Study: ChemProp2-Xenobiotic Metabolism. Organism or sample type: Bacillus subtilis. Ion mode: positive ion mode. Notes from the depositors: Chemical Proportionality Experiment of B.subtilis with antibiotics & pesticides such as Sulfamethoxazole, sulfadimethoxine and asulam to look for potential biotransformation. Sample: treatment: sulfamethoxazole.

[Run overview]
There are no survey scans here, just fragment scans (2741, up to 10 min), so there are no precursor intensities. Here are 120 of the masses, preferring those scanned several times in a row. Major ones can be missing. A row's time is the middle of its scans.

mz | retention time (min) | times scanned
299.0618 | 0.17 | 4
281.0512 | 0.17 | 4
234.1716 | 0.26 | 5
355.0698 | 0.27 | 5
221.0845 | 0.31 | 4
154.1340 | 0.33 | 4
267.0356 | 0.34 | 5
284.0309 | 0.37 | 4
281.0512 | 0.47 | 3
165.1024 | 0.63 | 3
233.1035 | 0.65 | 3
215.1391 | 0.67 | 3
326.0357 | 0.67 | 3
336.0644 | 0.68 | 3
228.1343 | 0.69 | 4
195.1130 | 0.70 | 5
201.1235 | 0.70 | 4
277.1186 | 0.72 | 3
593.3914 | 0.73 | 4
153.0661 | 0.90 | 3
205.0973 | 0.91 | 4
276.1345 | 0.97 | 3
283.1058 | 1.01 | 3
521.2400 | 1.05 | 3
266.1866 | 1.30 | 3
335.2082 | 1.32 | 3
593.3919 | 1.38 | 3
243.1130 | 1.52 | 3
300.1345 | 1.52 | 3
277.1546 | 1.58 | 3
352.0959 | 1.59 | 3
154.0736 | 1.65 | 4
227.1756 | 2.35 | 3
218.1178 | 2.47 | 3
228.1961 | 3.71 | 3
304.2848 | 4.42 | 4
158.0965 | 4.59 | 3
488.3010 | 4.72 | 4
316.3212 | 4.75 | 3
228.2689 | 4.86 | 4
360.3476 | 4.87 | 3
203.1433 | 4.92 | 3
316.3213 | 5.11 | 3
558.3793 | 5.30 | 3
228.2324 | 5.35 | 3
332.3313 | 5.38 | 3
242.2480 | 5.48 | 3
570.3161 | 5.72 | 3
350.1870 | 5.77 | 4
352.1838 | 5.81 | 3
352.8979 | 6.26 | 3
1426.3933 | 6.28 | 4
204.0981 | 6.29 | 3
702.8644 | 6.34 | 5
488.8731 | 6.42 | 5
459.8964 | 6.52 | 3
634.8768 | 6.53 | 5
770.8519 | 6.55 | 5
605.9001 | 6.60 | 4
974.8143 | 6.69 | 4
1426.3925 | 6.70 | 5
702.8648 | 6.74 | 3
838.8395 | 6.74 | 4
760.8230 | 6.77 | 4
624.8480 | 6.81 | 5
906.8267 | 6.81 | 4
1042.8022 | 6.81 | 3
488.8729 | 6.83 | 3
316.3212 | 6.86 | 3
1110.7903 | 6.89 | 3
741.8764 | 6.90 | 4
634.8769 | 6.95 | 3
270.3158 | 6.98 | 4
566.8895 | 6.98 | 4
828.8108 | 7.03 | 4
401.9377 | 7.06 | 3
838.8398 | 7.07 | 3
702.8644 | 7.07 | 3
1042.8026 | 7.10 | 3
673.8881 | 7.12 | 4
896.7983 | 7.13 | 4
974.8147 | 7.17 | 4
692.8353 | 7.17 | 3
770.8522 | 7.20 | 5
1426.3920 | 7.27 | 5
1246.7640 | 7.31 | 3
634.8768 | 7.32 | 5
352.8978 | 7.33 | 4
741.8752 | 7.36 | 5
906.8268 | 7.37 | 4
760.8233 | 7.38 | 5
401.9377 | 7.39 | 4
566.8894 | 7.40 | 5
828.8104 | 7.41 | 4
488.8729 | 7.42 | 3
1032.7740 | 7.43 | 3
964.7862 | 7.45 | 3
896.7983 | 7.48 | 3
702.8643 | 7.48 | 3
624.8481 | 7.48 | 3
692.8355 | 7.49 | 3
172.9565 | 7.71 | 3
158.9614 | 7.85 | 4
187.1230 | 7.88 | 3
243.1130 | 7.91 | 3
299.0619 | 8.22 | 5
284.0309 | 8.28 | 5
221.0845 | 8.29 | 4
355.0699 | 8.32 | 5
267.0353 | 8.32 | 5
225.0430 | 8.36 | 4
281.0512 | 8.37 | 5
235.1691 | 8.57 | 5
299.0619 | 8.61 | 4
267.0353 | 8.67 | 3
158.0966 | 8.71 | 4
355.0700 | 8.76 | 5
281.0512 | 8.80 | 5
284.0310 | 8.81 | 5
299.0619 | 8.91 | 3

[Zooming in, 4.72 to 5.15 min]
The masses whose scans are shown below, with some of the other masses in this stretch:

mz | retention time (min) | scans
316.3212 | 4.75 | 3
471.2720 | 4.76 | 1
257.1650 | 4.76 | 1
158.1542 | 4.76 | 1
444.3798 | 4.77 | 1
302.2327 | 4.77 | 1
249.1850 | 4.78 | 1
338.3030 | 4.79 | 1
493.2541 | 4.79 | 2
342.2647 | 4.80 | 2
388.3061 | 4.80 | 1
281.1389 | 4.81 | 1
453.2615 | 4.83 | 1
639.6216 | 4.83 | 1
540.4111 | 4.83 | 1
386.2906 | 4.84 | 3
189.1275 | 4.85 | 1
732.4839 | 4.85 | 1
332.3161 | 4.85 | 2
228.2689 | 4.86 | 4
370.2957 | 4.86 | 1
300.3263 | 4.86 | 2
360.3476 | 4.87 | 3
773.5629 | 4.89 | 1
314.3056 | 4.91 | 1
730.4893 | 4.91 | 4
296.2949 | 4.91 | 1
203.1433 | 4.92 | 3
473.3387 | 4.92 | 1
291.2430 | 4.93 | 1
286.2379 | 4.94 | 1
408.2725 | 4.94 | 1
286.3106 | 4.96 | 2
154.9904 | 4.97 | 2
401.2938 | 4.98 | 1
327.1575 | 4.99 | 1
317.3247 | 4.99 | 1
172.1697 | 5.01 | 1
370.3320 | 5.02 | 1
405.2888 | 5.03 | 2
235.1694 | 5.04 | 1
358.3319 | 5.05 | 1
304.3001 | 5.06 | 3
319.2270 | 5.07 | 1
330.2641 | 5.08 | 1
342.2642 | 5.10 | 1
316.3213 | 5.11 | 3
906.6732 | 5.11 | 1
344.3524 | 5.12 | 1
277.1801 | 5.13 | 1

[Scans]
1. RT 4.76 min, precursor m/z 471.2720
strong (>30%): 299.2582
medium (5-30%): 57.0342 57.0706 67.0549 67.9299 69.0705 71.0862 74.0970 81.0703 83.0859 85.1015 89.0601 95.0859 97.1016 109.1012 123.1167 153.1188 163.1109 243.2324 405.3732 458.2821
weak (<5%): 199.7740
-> Probably LPG 15:0, C21H43O9P, as [M+H]+.
Peaks: 57.0342 C3H5O+; 57.0706 C4H9+; 67.0549 C5H7+; 69.0705 C5H9+; 71.0862 C5H11+; 81.0703 C6H9+; 83.0859 C6H11+; 85.1015 C6H13+; 89.0601 C4H9O2+; 95.0859 C7H11+; 97.1016 C7H13+; 109.1012 C8H13+; 123.1167 C9H15+; 243.2324 C15H31O2+; 299.2582 C18H35O3+

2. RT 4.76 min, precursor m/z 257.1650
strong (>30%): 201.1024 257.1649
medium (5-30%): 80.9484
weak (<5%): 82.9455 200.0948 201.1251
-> Likely formula C16H20N2O ([M+H]+, ion C16H21N2O+).
Peaks: 201.1024 C12H13N2O+ (loss of C4H8); 257.1649 precursor

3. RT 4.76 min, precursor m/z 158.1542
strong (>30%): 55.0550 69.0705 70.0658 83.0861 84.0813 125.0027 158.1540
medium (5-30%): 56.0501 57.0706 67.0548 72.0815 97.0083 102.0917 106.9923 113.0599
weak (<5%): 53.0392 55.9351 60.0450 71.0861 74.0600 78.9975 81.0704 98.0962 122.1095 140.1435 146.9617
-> Likely formula C9H19NO ([M+H]+, ion C9H20NO+).
Peaks: 55.0550 C4H7+; 56.0501 C3H6N+; 57.0706 C4H9+; 67.0548 C5H7+; 69.0705 C5H9+ (loss of C4H11NO); 70.0658 C4H8N+ (loss of C5H12O); 71.0861 C5H11+ (loss of C4H9NO); 72.0815 C4H10N+ (loss of C5H10O); 81.0704 C6H9+; 83.0861 C6H11+ (loss of C3H9NO); 84.0813 C5H10N+ (loss of C4H10O); 98.0962 C6H12N+ (loss of C3H8O); 102.0917 C5H12NO+ (loss of C4H8); 140.1435 C9H18N+ (loss of H2O); 158.1540 precursor

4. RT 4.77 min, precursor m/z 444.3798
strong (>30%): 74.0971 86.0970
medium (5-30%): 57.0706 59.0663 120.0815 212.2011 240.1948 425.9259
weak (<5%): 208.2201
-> Tentative formulas, best first: C24H50N3O4+, score 0.66. If right, neutral C24H49N3O4, [M+H]+. If C24H50N3O4+: peaks explained: 212.2011 C13H26NO+, 120.0815 C8H10N+, 86.0970 C5H12N+, 74.0971 C4H12N+, 57.0706 C4H9+.

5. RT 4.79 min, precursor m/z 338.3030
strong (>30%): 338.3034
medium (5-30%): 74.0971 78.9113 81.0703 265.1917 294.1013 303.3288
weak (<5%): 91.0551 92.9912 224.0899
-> The ion is C19H41NNaO2+. This ion alone may not settle the call.

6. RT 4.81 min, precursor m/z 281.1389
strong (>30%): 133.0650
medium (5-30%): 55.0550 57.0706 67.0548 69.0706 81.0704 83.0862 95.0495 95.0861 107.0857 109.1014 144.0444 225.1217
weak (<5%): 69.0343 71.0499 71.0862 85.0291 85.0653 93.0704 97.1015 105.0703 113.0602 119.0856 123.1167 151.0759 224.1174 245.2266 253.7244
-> Likely formula C15H20O5 ([M+H]+, ion C15H21O5+).
Peaks: 55.0550 C4H7+; 57.0706 C4H9+; 67.0548 C5H7+; 69.0706 C5H9+; 71.0862 C5H11+; 81.0704 C6H9+; 83.0862 C6H11+; 85.0291 C4H5O2+; 95.0495 C6H7O+; 95.0861 C7H11+; 107.0857 C8H11+; 109.1014 C8H13+; 113.0602 C6H9O2+; 123.1167 C9H15+; 133.0650 C9H9O+; 151.0759 C9H11O2+

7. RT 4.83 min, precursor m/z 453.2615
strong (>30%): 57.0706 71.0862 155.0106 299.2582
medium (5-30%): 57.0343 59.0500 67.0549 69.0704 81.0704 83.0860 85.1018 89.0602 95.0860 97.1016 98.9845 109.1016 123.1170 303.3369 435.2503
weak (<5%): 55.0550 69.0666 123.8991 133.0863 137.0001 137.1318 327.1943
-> Ion formula probably C21H42O8P+. Class: Glycerophospholipids.
Peaks: 55.0550 C4H7+; 57.0343 C3H5O+; 57.0706 C4H9+; 59.0500 C3H7O+; 67.0549 C5H7+; 69.0704 C5H9+; 71.0862 C5H11+; 81.0704 C6H9+; 83.0860 C6H11+; 85.1018 C6H13+; 89.0602 C4H9O2+; 95.0860 C7H11+; 97.1016 C7H13+; 98.9845 H4O4P+; 109.1016 C8H13+; 123.1170 C9H15+; 137.0001 C3H6O4P+; 137.1318 C10H17+; 155.0106 C3H8O5P+; 299.2582 C18H35O3+

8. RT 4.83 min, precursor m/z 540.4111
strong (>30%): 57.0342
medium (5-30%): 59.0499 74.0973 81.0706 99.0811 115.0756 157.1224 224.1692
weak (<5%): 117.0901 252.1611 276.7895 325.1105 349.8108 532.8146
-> Likely formula C27H54O9 ([M+NH4]+, ion C27H58NO9+). Class: Organooxygen compounds.
Peaks: 57.0342 C3H5O+; 59.0499 C3H7O+; 81.0706 C6H9+; 99.0811 C6H11O+; 115.0756 C6H11O2+; 157.1224 C9H17O2+
Chance of each structure for C27H54O9 [M+NH4]+: 0.19 C=CCOCC(C)OCC(C)OCC(C)OCC(C)OCC(C)OCC(C)OCC(C)OCC(C)O (in silico); 0.03 C=CCOC(C)COC(C)COC(C)COC(C)COC(C)COC(C)COC(C)COC(C)CO (in silico); 0.78 other

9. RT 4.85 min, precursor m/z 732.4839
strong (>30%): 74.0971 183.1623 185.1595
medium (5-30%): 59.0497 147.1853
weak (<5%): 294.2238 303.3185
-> Small ions: 74.0971 C4H12N+, 59.0497 C3H7O+.

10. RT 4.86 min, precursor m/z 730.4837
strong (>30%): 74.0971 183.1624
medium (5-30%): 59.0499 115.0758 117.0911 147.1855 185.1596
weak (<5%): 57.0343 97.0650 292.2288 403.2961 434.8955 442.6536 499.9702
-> Tentative formulas, best first: C49H64NO4+, score 0.50. If C49H64NO4+: peaks explained: 117.0911 C6H13O2+, 115.0758 C6H11O2+, 97.0650 C6H9O+, 74.0971 C4H12N+, 59.0499 C3H7O+.

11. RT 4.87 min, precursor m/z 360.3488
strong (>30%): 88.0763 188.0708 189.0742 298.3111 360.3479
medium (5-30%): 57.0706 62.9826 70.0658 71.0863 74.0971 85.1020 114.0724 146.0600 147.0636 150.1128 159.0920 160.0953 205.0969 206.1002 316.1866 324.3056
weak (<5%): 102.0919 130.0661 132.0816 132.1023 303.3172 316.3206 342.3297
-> Ion formula probably C21H46NO3+.
Peaks: 57.0706 C4H9+; 70.0658 C4H8N+; 71.0863 C5H11+; 74.0971 C4H12N+; 85.1020 C6H13+; 88.0763 C4H10NO+; 150.1128 C6H16NO3+; 298.3111 C19H40NO+ (loss of C2H6O2); 360.3479 precursor

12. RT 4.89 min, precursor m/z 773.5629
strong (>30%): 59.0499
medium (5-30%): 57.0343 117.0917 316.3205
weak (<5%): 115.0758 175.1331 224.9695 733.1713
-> Likely CC(O)COC(C)COC(C)COC(C)COC(C)COC(C)COC(C)COC(C)COC(C)COC(C)COC(C)COC(C)COC(C)CO (C39H80O14, [M+H]+).
Peaks: 57.0343 C3H5O+; 59.0499 C3H7O+; 117.0917 C6H13O2+
Chance of each structure for C39H80O14 [M+H]+: 0.76 CC(O)COC(C)COC(C)COC(C)COC(C)COC(C)COC(C)COC(C)COC(C)COC(C)COC(C)COC(C)COC(C)CO; 0.24 other

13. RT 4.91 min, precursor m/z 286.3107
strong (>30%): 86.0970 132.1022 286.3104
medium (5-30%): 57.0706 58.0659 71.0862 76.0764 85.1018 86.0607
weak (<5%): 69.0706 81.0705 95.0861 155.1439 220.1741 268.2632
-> Ion formula probably C18H40NO+.
Peaks: 57.0706 C4H9+; 58.0659 C3H8N+; 71.0862 C5H11+; 76.0764 C3H10NO+; 85.1018 C6H13+; 86.0970 C5H12N+; 286.3104 precursor

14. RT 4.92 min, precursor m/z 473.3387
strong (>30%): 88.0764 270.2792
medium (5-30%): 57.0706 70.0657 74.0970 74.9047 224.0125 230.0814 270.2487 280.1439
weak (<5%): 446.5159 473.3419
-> Tentative formulas, best first: C28H45N2O4+, score 0.13. Small ions: 88.0764 C4H10NO+, 74.0970 C4H12N+, 70.0657 C4H8N+.

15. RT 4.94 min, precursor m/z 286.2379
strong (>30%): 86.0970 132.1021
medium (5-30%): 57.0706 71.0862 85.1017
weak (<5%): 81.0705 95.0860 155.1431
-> Tentatively 2-(decanoylamino)hexanoic acid, CCCCCCCCCC(=O)NC(CCCC)C(=O)O or a related isomer (C16H31NO3, [M+H]+). Class: Carboxylic acids and derivatives.
Peaks: 57.0706 C4H9+; 71.0862 C5H11+; 81.0705 C6H9+; 85.1017 C6H13+; 86.0970 C5H12N+; 95.0860 C7H11+; 132.1021 C6H14NO2+

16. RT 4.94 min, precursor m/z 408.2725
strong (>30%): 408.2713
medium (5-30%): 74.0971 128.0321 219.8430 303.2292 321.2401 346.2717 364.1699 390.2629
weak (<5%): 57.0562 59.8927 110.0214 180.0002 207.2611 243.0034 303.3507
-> Ion formula probably C21H39NNaO5+.
Peaks: 74.0971 C4H12N+; 110.0214 C3H5NNaO2+; 128.0321 C3H7NNaO3+; 321.2401 C18H34NaO3+ (loss of C3H5NO2); 346.2717 C20H37NNaO2+ (loss of CH2O3); 390.2629 C21H37NNaO4+ (loss of H2O); 408.2713 precursor
Chance of each structure for C21H39NO5 [M+Na]+: 0.05 CCCCCCCCCC(=O)CCCCCCCC(=O)NC(CO)C(=O)O (in silico); 0.03 CCCCCCCCC(=O)CCCCCCCCC(=O)NC(CO)C(=O)O (in silico); 0.03 Mycestericin E, CCCCCCC(=O)CCCCCCC=CCCC(O)C(N)(CO)C(=O)O; 0.03 CCCCCCCC(=O)CCCCCCCCCC(=O)NC(CO)C(=O)O (in silico); 0.86 other

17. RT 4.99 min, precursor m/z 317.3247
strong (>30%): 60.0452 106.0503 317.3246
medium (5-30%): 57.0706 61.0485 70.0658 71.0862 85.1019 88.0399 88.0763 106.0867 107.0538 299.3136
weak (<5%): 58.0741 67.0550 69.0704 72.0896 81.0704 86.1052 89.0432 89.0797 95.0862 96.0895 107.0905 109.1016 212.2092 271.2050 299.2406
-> The ion is C19H42NO2+. What was isolated is the M+1 isotope of that ion.

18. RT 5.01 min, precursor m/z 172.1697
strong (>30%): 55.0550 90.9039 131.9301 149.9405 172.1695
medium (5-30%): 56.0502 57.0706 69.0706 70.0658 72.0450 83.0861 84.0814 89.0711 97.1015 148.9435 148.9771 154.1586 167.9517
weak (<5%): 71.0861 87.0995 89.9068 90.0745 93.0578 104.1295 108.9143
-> Likely formula C10H21NO ([M+H]+, ion C10H22NO+).

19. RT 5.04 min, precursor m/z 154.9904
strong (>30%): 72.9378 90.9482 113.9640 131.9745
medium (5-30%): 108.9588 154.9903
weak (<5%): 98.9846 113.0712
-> Reads as inorganic or metal-containing ion.

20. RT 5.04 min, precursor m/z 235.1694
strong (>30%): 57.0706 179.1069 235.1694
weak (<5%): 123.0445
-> Tentatively 3,5-Ditert-butyl-4-hydroxybenzaldehyde, CC(C)(C)c1cc(C=O)cc(C(C)(C)C)c1O or a related isomer (C15H22O2, [M+H]+).
Peaks: 57.0706 C4H9+; 123.0445 C7H7O2+; 179.1069 C11H15O2+ (loss of C4H8); 235.1694 precursor
Chance of each structure for C15H22O2 [M+H]+: 0.44 3,5-Ditert-butyl-4-hydroxybenzaldehyde, CC(C)(C)c1cc(C=O)cc(C(C)(C)C)c1O; 0.06 3,5-Di-tert-butylsalicylaldehyde, CC(C)(C)c1cc(C=O)c(O)c(C(C)(C)C)c1; 0.50 other

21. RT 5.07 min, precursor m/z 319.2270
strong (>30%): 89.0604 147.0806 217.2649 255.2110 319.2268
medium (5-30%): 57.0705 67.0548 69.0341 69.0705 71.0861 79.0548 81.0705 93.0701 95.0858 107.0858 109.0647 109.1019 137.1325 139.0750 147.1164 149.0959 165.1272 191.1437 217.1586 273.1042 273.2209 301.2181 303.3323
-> Likely formula C20H30O3 ([M+H]+, ion C20H31O3+).
Peaks: 57.0705 C4H9+; 67.0548 C5H7+; 69.0341 C4H5O+; 69.0705 C5H9+; 71.0861 C5H11+; 79.0548 C6H7+; 81.0705 C6H9+; 93.0701 C7H9+; 95.0858 C7H11+; 107.0858 C8H11+; 109.0647 C7H9O+; 109.1019 C8H13+; 137.1325 C10H17+; 139.0750 C8H11O2+; 147.0806 C10H11O+; 147.1164 C11H15+; 149.0959 C10H13O+; 165.1272 C11H17O+; 191.1437 C13H19O+; 217.1586 C15H21O+; 255.2110 C19H27+ (loss of CH2O2 + H2O); 319.2268 precursor
Chance of each structure for C20H30O3 [M+H]+: 0.23 Steviol, C=C1CC23CCC4C(C)(C(=O)O)CCCC4(C)C2CCC1(O)C3; 0.16 Isosteviol, CC12CCC3C(CCC4C(C)(C(=O)O)CCCC34C)(CC1=O)C2; 0.04 C=CC1(C)CCC2C(=C(O)CC3C(C)(C(=O)O)CCCC23C)C1; 0.57 other

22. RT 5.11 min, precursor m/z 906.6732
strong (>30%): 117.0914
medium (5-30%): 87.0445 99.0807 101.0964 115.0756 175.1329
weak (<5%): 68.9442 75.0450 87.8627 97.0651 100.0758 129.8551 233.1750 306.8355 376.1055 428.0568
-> Likely CC(O)COC(C)COC(C)COC(C)COC(C)COC(C)COC(C)COC(C)COC(C)COC(C)COC(C)COC(C)COC(C)COC(C)COC(C)CO (C45H92O16, [M+NH4]+). Class: Organooxygen compounds.
Peaks: 87.0445 C4H7O2+; 97.0651 C6H9O+; 99.0807 C6H11O+; 101.0964 C6H13O+; 115.0756 C6H11O2+; 117.0914 C6H13O2+; 175.1329 C9H19O3+
Chance of each structure for C45H92O16 [M+NH4]+: 0.76 CC(O)COC(C)COC(C)COC(C)COC(C)COC(C)COC(C)COC(C)COC(C)COC(C)COC(C)COC(C)COC(C)COC(C)COC(C)CO; 0.24 other

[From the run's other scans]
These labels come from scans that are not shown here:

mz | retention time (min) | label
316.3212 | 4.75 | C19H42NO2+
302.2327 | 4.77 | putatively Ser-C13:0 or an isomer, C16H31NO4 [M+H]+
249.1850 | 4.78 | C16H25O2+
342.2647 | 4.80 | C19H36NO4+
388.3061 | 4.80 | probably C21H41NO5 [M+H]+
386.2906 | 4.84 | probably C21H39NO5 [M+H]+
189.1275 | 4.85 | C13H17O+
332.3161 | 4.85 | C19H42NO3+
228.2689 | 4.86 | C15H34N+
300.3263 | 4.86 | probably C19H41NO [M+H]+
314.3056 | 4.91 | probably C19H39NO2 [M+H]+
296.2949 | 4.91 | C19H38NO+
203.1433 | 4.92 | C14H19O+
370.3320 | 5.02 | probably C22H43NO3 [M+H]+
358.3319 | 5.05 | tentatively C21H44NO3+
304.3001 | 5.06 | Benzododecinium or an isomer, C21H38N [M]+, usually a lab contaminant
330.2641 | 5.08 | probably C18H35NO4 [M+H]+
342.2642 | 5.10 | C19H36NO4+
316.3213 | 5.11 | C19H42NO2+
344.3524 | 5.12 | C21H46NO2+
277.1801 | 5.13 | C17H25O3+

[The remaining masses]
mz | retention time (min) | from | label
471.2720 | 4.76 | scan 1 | likely LPG 15:0, C21H43O9P [M+H]+
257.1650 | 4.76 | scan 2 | probably C16H20N2O [M+H]+
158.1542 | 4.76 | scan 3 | probably C9H19NO [M+H]+
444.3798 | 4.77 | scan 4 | not assigned
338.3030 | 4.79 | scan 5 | probably C19H41NNaO2+
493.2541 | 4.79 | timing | probably [M+Na]+ of the molecule that gives 471.2720 (likely LPG 15:0)
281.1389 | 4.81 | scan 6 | probably C15H20O5 [M+H]+
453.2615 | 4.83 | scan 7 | tentatively C21H42O8P+
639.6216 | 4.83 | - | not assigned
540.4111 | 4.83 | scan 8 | probably C27H54O9 [M+NH4]+
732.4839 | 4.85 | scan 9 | not assigned
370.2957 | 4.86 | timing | probably [M+H-H2O]+ of the molecule that gives 388.3061 (C21H41NO5)
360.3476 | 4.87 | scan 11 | tentatively C21H46NO3+
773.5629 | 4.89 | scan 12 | likely CC(O)COC(C)COC(C)COC(C)COC(C)COC(C)COC(C)COC(C)COC(C)COC(C)COC(C)COC(C)COC(C)CO, C39H80O14 [M+H]+, usually a lab contaminant
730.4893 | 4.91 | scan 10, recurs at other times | not assigned (perhaps background, or a peak's tail)
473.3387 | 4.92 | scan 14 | not assigned
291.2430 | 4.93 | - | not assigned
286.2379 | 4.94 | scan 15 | tentatively 2-(decanoylamino)hexanoic acid or an isomer, C16H31NO3 [M+H]+
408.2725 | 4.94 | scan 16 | tentatively C21H39NNaO5+
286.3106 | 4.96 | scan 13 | tentatively C18H40NO+
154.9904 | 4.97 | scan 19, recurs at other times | probably an inorganic or metal-containing ion (perhaps background, or a peak's tail)
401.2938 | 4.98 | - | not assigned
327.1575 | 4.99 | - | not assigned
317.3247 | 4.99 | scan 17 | perhaps an isotope peak of C19H42NO2+
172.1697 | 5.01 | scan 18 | probably C10H21NO [M+H]+
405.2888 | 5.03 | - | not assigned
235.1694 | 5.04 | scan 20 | tentatively 3,5-Ditert-butyl-4-hydroxybenzaldehyde or an isomer, C15H22O2 [M+H]+, usually a lab contaminant
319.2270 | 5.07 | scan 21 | probably C20H30O3 [M+H]+
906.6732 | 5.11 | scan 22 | likely CC(O)COC(C)COC(C)COC(C)COC(C)COC(C)COC(C)COC(C)COC(C)COC(C)COC(C)COC(C)COC(C)COC(C)COC(C)CO, C45H92O16 [M+NH4]+, usually a lab contaminant

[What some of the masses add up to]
- At 4.76 min, 2 masses probably come from one molecule, likely LPG 15:0 (C21H43O9P): 471.2720 [M+H]+ and 493.2541 [M+Na]+.
- At 4.80 min, 2 masses probably come from one molecule, C21H41NO5: 388.3061 [M+H]+ and 370.2957 [M+H-H2O]+.